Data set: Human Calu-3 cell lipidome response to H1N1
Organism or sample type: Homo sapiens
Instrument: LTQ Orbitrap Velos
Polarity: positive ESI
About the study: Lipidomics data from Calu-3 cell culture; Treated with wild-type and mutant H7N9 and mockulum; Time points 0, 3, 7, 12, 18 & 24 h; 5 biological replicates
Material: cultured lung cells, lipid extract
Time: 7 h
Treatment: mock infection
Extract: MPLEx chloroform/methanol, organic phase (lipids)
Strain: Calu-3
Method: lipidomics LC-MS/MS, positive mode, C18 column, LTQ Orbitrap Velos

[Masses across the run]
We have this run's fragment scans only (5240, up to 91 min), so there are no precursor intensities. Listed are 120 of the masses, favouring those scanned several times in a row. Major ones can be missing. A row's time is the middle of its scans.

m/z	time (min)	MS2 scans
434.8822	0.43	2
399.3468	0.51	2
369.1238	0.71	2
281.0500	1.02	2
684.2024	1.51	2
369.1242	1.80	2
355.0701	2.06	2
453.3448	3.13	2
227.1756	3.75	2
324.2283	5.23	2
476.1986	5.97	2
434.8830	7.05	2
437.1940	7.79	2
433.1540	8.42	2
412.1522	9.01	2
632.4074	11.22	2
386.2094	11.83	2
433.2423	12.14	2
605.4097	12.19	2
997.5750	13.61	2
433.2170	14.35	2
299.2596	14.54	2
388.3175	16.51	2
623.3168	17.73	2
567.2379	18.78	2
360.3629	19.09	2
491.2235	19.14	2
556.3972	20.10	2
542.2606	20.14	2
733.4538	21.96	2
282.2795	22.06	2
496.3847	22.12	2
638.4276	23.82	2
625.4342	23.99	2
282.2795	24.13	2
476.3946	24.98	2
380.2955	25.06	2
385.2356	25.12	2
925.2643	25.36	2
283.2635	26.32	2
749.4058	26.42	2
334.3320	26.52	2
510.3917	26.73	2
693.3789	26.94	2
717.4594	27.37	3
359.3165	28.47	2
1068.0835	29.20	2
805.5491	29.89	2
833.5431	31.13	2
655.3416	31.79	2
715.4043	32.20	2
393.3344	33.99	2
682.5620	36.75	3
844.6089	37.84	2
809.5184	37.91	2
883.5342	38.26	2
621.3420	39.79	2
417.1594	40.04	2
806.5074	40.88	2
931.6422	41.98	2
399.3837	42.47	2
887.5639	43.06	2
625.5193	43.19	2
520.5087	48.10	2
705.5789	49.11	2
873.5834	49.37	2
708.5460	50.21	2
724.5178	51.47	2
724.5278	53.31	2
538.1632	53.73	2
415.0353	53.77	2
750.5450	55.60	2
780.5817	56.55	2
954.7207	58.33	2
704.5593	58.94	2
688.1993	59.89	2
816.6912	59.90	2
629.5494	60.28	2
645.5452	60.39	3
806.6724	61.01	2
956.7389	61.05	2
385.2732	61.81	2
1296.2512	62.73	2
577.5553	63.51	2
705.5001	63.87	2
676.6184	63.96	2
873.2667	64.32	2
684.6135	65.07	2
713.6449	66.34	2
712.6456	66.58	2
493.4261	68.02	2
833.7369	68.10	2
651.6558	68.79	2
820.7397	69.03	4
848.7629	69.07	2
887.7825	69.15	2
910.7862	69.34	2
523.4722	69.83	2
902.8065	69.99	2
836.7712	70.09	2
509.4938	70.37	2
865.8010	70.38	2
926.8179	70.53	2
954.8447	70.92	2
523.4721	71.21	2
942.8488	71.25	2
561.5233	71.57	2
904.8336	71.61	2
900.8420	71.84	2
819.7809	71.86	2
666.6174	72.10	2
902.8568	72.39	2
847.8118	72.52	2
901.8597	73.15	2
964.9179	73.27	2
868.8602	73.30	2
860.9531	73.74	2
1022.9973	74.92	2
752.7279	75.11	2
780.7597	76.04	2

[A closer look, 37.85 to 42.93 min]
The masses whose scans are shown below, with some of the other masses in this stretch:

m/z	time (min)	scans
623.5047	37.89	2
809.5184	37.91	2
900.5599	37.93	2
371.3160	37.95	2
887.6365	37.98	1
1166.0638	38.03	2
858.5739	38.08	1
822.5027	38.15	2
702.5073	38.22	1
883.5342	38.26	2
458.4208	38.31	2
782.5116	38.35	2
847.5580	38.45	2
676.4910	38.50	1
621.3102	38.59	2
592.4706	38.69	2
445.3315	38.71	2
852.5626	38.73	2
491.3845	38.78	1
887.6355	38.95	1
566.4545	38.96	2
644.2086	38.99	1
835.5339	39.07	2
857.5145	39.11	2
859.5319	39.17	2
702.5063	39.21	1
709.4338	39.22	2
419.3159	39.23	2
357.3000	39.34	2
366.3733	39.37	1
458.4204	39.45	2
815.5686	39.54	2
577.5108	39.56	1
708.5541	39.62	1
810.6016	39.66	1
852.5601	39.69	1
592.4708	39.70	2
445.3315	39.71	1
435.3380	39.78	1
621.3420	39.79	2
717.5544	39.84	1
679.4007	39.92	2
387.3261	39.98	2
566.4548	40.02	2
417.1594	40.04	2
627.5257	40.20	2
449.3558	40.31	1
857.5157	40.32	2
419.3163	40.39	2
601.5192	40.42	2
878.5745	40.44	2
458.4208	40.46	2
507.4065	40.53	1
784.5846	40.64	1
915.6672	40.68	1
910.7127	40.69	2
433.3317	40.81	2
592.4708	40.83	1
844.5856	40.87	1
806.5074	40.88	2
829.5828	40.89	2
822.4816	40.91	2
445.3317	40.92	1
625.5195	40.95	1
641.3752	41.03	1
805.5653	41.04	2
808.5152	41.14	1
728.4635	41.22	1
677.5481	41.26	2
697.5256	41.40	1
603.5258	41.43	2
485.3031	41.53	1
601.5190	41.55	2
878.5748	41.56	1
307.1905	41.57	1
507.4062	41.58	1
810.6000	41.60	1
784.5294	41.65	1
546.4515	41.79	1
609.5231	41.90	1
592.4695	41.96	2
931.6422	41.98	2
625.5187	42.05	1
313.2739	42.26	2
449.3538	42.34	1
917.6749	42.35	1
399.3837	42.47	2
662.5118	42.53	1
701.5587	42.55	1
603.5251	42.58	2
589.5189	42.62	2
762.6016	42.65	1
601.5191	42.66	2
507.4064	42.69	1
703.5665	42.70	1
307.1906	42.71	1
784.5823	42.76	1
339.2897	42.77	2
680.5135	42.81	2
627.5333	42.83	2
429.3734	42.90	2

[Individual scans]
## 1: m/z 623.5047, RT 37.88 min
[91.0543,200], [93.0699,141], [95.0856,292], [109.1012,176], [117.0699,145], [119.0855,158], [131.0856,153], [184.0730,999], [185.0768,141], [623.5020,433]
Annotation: Candidate ion formulas, none certain: C41H67O4+, score 0.80. If C41H67O4+: peaks explained: 131.0856 C10H11+, 119.0855 C9H11+, 117.0699 C9H9+, 109.1012 C8H13+, 95.0856 C7H11+, 93.0699 C7H9+, 91.0543 C7H7+. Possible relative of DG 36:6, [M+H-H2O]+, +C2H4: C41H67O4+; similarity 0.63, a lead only.

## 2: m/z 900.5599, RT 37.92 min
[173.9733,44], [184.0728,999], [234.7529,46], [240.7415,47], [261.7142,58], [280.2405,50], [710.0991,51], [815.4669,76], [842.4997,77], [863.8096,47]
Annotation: Ion formula probably C47H83NO13P+.
Peak assignments:
- 184.0728 C5H15NO4P+

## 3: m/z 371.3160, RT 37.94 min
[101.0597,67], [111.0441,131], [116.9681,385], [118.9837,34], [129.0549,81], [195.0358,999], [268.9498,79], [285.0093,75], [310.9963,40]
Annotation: Ion formula C22H43O4+; adduct and structure open. Some main peaks are unassigned, so the spectrum may be mixed.

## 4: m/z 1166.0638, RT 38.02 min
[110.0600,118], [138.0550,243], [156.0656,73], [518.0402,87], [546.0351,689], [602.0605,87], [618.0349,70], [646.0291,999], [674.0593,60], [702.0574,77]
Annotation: Low-mass fragments fit 156.0656 C7H10NO3+, 138.0550 C7H8NO2+, 110.0600 C6H8NO+.

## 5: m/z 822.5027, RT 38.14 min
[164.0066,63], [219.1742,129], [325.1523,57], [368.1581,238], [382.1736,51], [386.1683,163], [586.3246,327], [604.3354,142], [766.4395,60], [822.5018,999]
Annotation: Ion C48H69N3NaO7+, likely [M+Na]+ of C48H69N3O7; structure open.
Peak assignments:
- 822.5018 C48H69N3NaO7+ precursor
- 766.4395 C44H61N3NaO7+ (C4H8 lost)
- 604.3354 C33H47N3NaO6+
- 586.3246 C33H45N3NaO5+
- 386.1683 C18H25N3NaO5+
- 382.1736 C19H25N3NaO4+
- 368.1581 C18H23N3NaO4+
- 325.1523 C17H22N2NaO3+
- 219.1742 C15H23O+
- 164.0066 C4H3N3NaO3+
Chance of each structure for C48H69N3O7 [M+Na]+:
- CC(C)(C)c1cc(Cn2c(=O)n(Cc3cc(C(C)(C)C)c(O)c(C(C)(C)C)c3)c(=O)n(Cc3cc(C(C)(C)C)c(O)c(C(C)(C)CO)c3)c2=O)cc(C(C)(C)C)c1O (in silico): 0.07
- CC(C)(C)c1cc(Cn2c(=O)n(Cc3cc(C(C)(C)C)c(O)c(C(C)(C)C)c3)c(=O)n(C(O)c3cc(C(C)(C)C)c(O)c(C(C)(C)C)c3)c2=O)cc(C(C)(C)C)c1O (in silico): 0.04
- CC(C)(C)c1cc(Cn2c(=O)n(Cc3cc(C(C)(C)C)c(O)c(C(C)(C)C)c3)c(=O)n(Cc3cc(C(C)(C)C)c(O)c(C(C)(C)C)c3O)c2=O)cc(C(C)(C)C)c1O (in silico): 0.04
- something else: 0.85

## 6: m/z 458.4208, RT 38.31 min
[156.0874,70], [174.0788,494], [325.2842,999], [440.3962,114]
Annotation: Ion formula C27H56NO4+; adduct and structure open. This scan alone may not settle the call. Some main peaks are unassigned, so the spectrum may be mixed.

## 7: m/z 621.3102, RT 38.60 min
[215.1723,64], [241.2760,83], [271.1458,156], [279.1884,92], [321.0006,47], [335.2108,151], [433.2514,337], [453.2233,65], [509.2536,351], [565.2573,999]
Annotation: Ion formula C33H51O7P2+; adduct and structure open. This scan alone may not settle the call.

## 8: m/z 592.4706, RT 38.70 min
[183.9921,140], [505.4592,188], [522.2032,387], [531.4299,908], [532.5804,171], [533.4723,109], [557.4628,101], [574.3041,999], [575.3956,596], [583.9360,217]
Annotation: Ion formula C32H67NO6P+; adduct and structure open. This scan alone may not settle the call. Some main peaks are unassigned, so the spectrum may be mixed.

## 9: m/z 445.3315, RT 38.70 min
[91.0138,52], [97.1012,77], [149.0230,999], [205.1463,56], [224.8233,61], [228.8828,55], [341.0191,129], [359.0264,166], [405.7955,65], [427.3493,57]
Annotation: Ion formula probably C28H45O4+. This scan alone may not settle the call.
Peak assignments:
- 149.0230 C8H5O3+
- 97.1012 C7H13+
Chance of each structure for C28H44O4 [M+H]+:
- CCCCCCC=CCCOC(=O)c1ccccc1C(=O)OCCCCCCCCCC (in silico): 0.09
- CC1CCC(C(C)C)C(OC(=O)C2=CCC(C(=O)OC3CC(C)CCC3C(C)C)=CC2)C1: 0.03
- something else: 0.88

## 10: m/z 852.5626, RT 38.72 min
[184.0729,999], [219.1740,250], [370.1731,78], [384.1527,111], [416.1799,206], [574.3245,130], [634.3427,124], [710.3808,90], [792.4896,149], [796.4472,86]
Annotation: Ion formula probably C43H83NO13P+. Another ion of the same compound would help confirm this.
Peak assignments:
- 219.1740 C15H23O+
- 184.0729 C5H15NO4P+

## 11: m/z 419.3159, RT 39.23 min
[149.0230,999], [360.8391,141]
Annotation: Ion C26H43O4+, likely [M+H]+ of C26H42O4; structure open.
Peak assignments:
- 149.0230 C8H5O3+

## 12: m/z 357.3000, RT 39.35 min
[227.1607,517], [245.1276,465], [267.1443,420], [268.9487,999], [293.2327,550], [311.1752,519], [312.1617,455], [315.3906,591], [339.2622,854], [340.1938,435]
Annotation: Ion formula C21H41O4+; adduct and structure open. This scan alone may not settle the call.

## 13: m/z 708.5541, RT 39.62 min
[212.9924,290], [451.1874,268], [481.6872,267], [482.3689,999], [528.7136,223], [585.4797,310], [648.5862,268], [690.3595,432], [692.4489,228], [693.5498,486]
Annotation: Ion formula probably C38H79NO8P+.

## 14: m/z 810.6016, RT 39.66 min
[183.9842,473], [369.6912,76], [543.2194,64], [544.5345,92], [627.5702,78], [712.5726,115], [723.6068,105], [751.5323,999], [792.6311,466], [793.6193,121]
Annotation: Ion formula probably C46H85NO8P+.

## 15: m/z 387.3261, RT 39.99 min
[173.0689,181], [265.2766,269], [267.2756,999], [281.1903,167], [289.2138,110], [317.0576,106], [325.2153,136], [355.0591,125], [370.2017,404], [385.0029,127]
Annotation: Ion formula C26H43O2+; adduct and structure open. This scan alone may not settle the call. Some main peaks are unassigned, so the spectrum may be mixed.

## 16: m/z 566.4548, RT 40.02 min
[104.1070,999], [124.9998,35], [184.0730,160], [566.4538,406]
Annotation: Ion formula C30H65NO6P+; adduct and structure open. Class: Glycerophospholipids.
Peak assignments:
- 566.4538 C30H65NO6P+ precursor
- 184.0730 C5H15NO4P+
- 104.1070 C5H14NO+

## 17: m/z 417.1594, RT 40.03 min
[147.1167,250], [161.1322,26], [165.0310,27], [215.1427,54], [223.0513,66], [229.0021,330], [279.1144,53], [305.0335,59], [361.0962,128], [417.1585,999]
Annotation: [M+H]+ of C19H30O6P2; a weak lead is CC(C)(C)c1ccc(OP2OCC3(COP(O)OC3)CO2)c(C(C)(C)C)c1 or something close to it.
Peak assignments:
- 417.1585 C19H31O6P2+ precursor
- 361.0962 C15H23O6P2+ (C4H8 lost)
- 305.0335 C11H15O6P2+ (C8H16 lost)
- 279.1144 C15H20O3P+ (C4H11O3P lost)
- 229.0021 C5H11O6P2+ (C14H20 lost)
- 223.0513 C11H12O3P+ (C8H19O3P lost)
- 215.1427 C15H19O+
- 161.1322 C12H17+
- 147.1167 C11H15+
Chance of each structure for C19H30O6P2 [M+H]+:
- CC(C)(C)c1ccc(OP2OCC3(COP(O)OC3)CO2)c(C(C)(C)C)c1: 0.35
- something else: 0.65

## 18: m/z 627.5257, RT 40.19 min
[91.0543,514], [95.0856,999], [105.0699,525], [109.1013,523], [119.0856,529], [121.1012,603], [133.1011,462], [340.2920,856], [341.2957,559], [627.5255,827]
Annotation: Low-mass fragments fit 133.1011 C10H13+, 121.1012 C9H13+, 119.0856 C9H11+, 109.1013 C8H13+, 105.0699 C8H9+, 95.0856 C7H11+, 91.0543 C7H7+. Often a marker: 91.0543 (benzyl or tropylium); isomers are possible.

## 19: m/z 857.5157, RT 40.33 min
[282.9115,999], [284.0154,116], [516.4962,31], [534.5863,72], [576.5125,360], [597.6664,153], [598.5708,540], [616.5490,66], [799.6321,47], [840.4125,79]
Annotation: Ion C43H79NaO13P+, likely [M+Na]+ of C43H79O13P; structure open. Class: Glycerophospholipids. This scan alone may not settle the call.
Peak assignments:
- 598.5708 C41H74O2+•
- 576.5125 C37H68O4+•
- 284.0154 C11H8O9+•

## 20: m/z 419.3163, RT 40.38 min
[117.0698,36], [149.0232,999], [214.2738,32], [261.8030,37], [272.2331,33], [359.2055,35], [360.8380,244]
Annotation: Ion C26H43O4+, likely [M+H]+ of C26H42O4; structure open. Class: Benzene and substituted derivatives.
Peak assignments:
- 149.0232 C8H5O3+
Chance of each structure for C26H42O4 [M+H]+:
- Diisononyl phthalate, CC(C)CCCCCCOC(=O)c1ccccc1C(=O)OCCCCCCC(C)C: 0.29
- Octyl decyl phthalate, CCCCCCCCCCOC(=O)c1ccccc1C(=O)OCCCCCCCC: 0.05
- 2-O-(5-methylhexyl) 1-O-undecyl benzene-1,2-dicarboxylate, CCCCCCCCCCCOC(=O)c1ccccc1C(=O)OCCCCC(C)C: 0.04
- 2-O-butan-2-yl 1-O-tetradecyl benzene-1,2-dicarboxylate, CCCCCCCCCCCCCCOC(=O)c1ccccc1C(=O)OC(C)CC: 0.04
- 1-O-dodecyl 2-O-(4-methylpentyl) benzene-1,2-dicarboxylate, CCCCCCCCCCCCOC(=O)c1ccccc1C(=O)OCCCC(C)C: 0.04
- something else: 0.54

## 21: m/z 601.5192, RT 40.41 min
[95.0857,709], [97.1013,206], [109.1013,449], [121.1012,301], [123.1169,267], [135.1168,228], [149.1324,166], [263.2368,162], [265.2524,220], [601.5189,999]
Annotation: Ion C39H69O4+, likely [M+H-H2O]+ of C39H70O5; structure open.
Peak assignments:
- 601.5189 C39H69O4+ precursor
- 265.2524 C18H33O+
- 263.2368 C18H31O+
- 149.1324 C11H17+
- 135.1168 C10H15+
- 123.1169 C9H15+
- 121.1012 C9H13+
- 109.1013 C8H13+
- 97.1013 C7H13+
- 95.0857 C7H11+

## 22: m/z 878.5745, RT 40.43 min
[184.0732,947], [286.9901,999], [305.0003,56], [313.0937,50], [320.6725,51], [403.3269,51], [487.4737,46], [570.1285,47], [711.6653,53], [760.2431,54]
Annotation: Level 3: PC 44:12 | C52H80NO8P | [M+H]+. Only the total of carbons and double bonds is known.
Peak assignments:
- 487.4737 C30H63O4+
- 184.0732 C5H15NO4P+

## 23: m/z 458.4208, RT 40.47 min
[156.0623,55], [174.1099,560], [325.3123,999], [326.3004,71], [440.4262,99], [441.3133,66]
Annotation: Ion formula C27H56NO4+; adduct and structure open. This scan alone may not settle the call.

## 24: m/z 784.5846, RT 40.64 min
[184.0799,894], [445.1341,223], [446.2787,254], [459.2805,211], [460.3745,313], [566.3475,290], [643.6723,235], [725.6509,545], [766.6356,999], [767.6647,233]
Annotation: Ion formula probably C44H83NO8P+. Some main peaks are unassigned, so the spectrum may be mixed.

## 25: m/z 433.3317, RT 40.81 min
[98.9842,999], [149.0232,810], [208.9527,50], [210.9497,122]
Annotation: Ion formula probably C27H45O4+. Some main peaks are unassigned, so the spectrum may be mixed.

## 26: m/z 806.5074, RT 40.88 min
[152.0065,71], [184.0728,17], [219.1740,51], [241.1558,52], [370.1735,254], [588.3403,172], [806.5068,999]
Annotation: [M+Na]+ of C48H69N3O6; a weak lead is CC(C)Cc1cc(Cn2c(=O)n(Cc3cc(CC(C)C)c(O)c(C(C)(C)C)c3)c(=O)n(Cc3cc(CC(C)C)c(O)c(C(C)(C)C)c3)c2=O)cc(C(C)(C)C)c1O or something close to it.
Peak assignments:
- 806.5068 C48H69N3NaO6+ precursor
- 588.3403 C33H47N3NaO5+
- 370.1735 C18H25N3NaO4+
- 241.1558 C15H22NaO+
- 219.1740 C15H23O+
- 152.0065 C3H3N3NaO3+

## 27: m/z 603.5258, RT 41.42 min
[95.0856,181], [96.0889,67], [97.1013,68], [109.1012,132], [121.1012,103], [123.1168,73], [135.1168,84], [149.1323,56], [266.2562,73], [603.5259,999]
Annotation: Low-mass fragments fit 149.1323 C11H17+, 135.1168 C10H15+, 123.1168 C9H15+, 121.1012 C9H13+, 109.1012 C8H13+, 97.1013 C7H13+, 95.0856 C7H11+.

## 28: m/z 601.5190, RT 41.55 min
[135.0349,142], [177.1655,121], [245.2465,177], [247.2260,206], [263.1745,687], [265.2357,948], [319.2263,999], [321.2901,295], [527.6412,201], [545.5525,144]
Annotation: Ion formula probably C39H69O4+.

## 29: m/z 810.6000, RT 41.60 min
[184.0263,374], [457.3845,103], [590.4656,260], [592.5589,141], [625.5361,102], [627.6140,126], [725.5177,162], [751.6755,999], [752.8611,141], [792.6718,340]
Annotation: Ion formula probably C46H85NO8P+.

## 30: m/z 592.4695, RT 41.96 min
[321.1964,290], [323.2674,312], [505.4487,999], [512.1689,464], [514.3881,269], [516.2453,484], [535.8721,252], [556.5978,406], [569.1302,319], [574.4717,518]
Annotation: Ion formula C32H67NO6P+; adduct and structure open. This scan alone may not settle the call.

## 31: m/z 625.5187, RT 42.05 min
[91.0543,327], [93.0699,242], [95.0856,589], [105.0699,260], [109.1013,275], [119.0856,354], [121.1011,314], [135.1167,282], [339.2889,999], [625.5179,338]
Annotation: Ion C41H69O4+, likely [M+H-H2O]+ of C41H70O5; structure open. Class: Glycerolipids.
Peak assignments:
- 625.5179 C41H69O4+ precursor
- 339.2889 C21H39O3+
- 135.1167 C10H15+
- 121.1011 C9H13+
- 119.0856 C9H11+
- 109.1013 C8H13+
- 105.0699 C8H9+
- 95.0856 C7H11+
- 93.0699 C7H9+
- 91.0543 C7H7+

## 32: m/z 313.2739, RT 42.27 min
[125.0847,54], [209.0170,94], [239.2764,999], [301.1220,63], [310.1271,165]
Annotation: Ion formula C19H37O3+; adduct and structure open. This scan alone may not settle the call. Some main peaks are unassigned, so the spectrum may be mixed.

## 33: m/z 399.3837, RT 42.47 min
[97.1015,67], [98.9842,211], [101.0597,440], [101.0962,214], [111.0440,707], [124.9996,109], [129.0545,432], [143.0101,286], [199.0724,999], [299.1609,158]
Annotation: Low-mass fragments fit 129.0545 C6H9O3+, 111.0440 C6H7O2+, 101.0962 C6H13O+, 101.0597 C5H9O2+, 97.1015 C7H13+.

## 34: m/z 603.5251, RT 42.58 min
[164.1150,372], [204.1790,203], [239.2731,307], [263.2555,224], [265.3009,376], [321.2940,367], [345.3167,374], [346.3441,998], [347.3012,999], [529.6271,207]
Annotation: Ion formula probably C39H69O4+. The selected precursor is its M+2 isotope peak.

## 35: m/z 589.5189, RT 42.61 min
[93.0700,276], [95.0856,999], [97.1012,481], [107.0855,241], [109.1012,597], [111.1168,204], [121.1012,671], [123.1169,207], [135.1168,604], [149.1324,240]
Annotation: Ion formula C38H69O4+; adduct and structure open. Class: Glycerolipids.
Peak assignments:
- 149.1324 C11H17+
- 135.1168 C10H15+
- 123.1169 C9H15+
- 121.1012 C9H13+
- 111.1168 C8H15+
- 109.1012 C8H13+
- 107.0855 C8H11+
- 97.1012 C7H13+
- 95.0856 C7H11+
- 93.0700 C7H9+

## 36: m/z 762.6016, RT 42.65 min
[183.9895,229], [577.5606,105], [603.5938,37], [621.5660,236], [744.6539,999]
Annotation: Ion formula probably C42H85NO8P+. Some main peaks are unassigned, so the spectrum may be mixed.

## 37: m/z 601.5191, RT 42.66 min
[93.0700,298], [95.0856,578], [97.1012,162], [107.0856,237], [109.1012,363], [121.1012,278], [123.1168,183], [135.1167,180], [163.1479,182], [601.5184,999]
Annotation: Ion C39H69O4+, likely [M+H-H2O]+ of C39H70O5; structure open. Class: Glycerolipids.
Peak assignments:
- 601.5184 C39H69O4+ precursor
- 163.1479 C12H19+
- 135.1167 C10H15+
- 123.1168 C9H15+
- 121.1012 C9H13+
- 109.1012 C8H13+
- 107.0856 C8H11+
- 97.1012 C7H13+
- 95.0856 C7H11+
- 93.0700 C7H9+

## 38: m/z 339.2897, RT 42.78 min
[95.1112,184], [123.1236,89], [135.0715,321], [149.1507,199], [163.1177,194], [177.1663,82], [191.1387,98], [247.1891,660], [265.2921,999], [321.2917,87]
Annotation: Ion formula C21H39O3+; adduct and structure open. This scan alone may not settle the call. Some main peaks are unassigned, so the spectrum may be mixed.

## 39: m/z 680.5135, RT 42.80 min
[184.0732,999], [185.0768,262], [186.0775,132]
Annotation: Ion formula probably C36H73NO8P+. The selected precursor is its M+2 isotope peak.

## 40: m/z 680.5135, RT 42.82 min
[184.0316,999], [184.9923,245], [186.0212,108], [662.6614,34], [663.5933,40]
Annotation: Ion formula probably C36H73NO8P+. The selected precursor is its M+2 isotope peak.

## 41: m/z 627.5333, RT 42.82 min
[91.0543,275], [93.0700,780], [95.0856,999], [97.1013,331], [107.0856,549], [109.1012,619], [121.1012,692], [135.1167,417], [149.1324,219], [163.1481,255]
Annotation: Ion C41H71O4+, likely [M+H-H2O]+ of C41H72O5; structure open. Class: Glycerolipids.
Peak assignments:
- 163.1481 C12H19+
- 149.1324 C11H17+
- 135.1167 C10H15+
- 121.1012 C9H13+
- 109.1012 C8H13+
- 107.0856 C8H11+
- 97.1013 C7H13+
- 95.0856 C7H11+
- 93.0700 C7H9+
- 91.0543 C7H7+

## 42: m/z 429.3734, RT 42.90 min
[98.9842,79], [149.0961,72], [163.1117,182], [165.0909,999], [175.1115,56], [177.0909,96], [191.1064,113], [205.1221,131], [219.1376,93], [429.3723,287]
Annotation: Ion formula C29H49O2+; adduct and structure open. Class: Prenol lipids.
Peak assignments:
- 429.3723 C29H49O2+ precursor
- 219.1376 C14H19O2+
- 205.1221 C13H17O2+
- 191.1064 C12H15O2+
- 177.0909 C11H13O2+
- 175.1115 C12H15O+
- 165.0909 C10H13O2+
- 163.1117 C11H15O+
- 149.0961 C10H13O+

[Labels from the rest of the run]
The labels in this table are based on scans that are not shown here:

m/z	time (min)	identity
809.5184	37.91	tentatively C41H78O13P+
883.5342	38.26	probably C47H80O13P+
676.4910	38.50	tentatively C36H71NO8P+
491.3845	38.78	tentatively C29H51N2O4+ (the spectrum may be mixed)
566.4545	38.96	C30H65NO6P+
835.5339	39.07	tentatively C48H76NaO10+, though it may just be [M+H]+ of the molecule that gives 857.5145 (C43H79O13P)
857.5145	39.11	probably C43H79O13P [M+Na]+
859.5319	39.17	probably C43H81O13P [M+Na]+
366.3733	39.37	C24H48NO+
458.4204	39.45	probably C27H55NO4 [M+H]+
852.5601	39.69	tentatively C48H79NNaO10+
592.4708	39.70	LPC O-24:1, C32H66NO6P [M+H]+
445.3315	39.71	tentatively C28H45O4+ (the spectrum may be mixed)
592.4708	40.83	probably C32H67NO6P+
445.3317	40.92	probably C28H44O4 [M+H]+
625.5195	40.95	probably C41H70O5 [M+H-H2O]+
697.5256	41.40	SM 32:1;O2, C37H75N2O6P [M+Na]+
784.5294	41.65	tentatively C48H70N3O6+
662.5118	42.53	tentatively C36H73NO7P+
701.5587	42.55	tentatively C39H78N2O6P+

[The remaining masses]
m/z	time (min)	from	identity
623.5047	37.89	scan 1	not assigned
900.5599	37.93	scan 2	tentatively C47H83NO13P+
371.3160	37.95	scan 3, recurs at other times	probably C22H43O4+ (the spectrum may be mixed) (perhaps background, or a peak's tail)
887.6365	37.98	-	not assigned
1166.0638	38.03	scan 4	not assigned
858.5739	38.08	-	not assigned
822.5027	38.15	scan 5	probably C48H69N3O7 [M+Na]+
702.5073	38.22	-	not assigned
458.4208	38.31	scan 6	probably C27H56NO4+ (the spectrum may be mixed)
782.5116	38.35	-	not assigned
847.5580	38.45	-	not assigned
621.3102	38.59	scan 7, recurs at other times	probably C33H51O7P2+ (perhaps background, or a peak's tail)
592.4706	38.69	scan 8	probably C32H67NO6P+ (the spectrum may be mixed)
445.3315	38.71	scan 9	tentatively C28H45O4+
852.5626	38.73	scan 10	tentatively C43H83NO13P+
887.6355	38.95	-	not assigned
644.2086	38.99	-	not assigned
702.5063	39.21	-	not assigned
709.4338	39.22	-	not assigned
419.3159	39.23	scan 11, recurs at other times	probably C26H42O4 [M+H]+ (perhaps background, or a peak's tail)
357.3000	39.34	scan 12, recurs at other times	probably C21H41O4+ (perhaps background, or a peak's tail)
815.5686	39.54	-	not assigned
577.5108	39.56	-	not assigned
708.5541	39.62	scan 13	tentatively C38H79NO8P+
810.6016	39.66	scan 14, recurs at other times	tentatively C46H85NO8P+ (perhaps background, or a peak's tail)
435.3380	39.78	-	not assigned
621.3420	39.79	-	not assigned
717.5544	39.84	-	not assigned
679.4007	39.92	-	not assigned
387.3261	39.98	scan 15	probably C26H43O2+ (the spectrum may be mixed)
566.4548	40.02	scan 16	C30H65NO6P+
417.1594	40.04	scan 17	tentatively CC(C)(C)c1ccc(OP2OCC3(COP(O)OC3)CO2)c(C(C)(C)C)c1 or an isomer, C19H30O6P2 [M+H]+, usually a lab contaminant
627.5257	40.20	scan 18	not assigned
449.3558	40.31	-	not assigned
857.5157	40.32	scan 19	probably C43H79O13P [M+Na]+
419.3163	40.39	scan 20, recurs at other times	probably C26H42O4 [M+H]+ (perhaps background, or a peak's tail)
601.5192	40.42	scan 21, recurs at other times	probably C39H70O5 [M+H-H2O]+ (perhaps background, or a peak's tail)
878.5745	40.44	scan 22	PC 44:12, C52H80NO8P [M+H]+
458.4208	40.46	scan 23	probably C27H56NO4+
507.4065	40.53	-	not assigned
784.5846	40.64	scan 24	tentatively C44H83NO8P+ (the spectrum may be mixed)
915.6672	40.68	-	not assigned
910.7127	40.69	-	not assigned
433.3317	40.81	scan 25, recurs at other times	tentatively C27H45O4+ (the spectrum may be mixed) (perhaps background, or a peak's tail)
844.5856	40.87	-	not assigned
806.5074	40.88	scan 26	tentatively CC(C)Cc1cc(Cn2c(=O)n(Cc3cc(CC(C)C)c(O)c(C(C)(C)C)c3)c(=O)n(Cc3cc(CC(C)C)c(O)c(C(C)(C)C)c3)c2=O)cc(C(C)(C)C)c1O or an isomer, C48H69N3O6 [M+Na]+, usually a lab contaminant
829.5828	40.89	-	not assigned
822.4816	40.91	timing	probably [M+K]+ of the molecule that gives 806.5074 (C48H69N3O6), usually a lab contaminant
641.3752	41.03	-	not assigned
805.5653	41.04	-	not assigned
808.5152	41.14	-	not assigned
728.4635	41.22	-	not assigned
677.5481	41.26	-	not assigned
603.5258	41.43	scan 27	not assigned
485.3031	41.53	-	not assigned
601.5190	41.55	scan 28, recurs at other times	tentatively C39H69O4+ (perhaps background, or a peak's tail)
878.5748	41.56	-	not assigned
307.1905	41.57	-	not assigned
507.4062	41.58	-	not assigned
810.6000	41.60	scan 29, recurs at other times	tentatively C46H85NO8P+ (perhaps background, or a peak's tail)
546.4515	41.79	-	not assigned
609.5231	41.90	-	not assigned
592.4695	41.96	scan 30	probably C32H67NO6P+
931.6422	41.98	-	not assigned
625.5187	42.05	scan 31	probably C41H70O5 [M+H-H2O]+
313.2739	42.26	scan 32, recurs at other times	probably C19H37O3+ (the spectrum may be mixed) (perhaps background, or a peak's tail)
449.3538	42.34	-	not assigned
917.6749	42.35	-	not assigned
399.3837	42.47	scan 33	not assigned
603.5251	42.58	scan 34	perhaps an isotope peak of C39H69O4+
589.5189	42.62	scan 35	C38H69O4+
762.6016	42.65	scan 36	tentatively C42H85NO8P+ (the spectrum may be mixed)
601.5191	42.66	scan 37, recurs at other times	probably C39H70O5 [M+H-H2O]+ (perhaps background, or a peak's tail)
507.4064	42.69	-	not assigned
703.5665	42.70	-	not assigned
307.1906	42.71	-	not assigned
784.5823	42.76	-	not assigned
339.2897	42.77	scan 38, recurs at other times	probably C21H39O3+ (the spectrum may be mixed) (perhaps background, or a peak's tail)
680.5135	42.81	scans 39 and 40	perhaps an isotope peak of C36H73NO8P+
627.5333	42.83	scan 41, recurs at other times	probably C41H72O5 [M+H-H2O]+ (perhaps background, or a peak's tail)
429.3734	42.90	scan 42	C29H49O2+

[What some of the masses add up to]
- At 40.88 min, 2 masses probably come from one molecule, tentatively CC(C)Cc1cc(Cn2c(=O)n(Cc3cc(CC(C)C)c(O)c(C(C)(C)C)c3)c(=O)n(Cc3cc(CC(C)C)c(O)c(C(C)(C)C)c3)c2=O)cc(C(C)(C)C)c1O or an isomer (C48H69N3O6), usually a lab contaminant: 806.5074 [M+Na]+ and 822.4816 [M+K]+.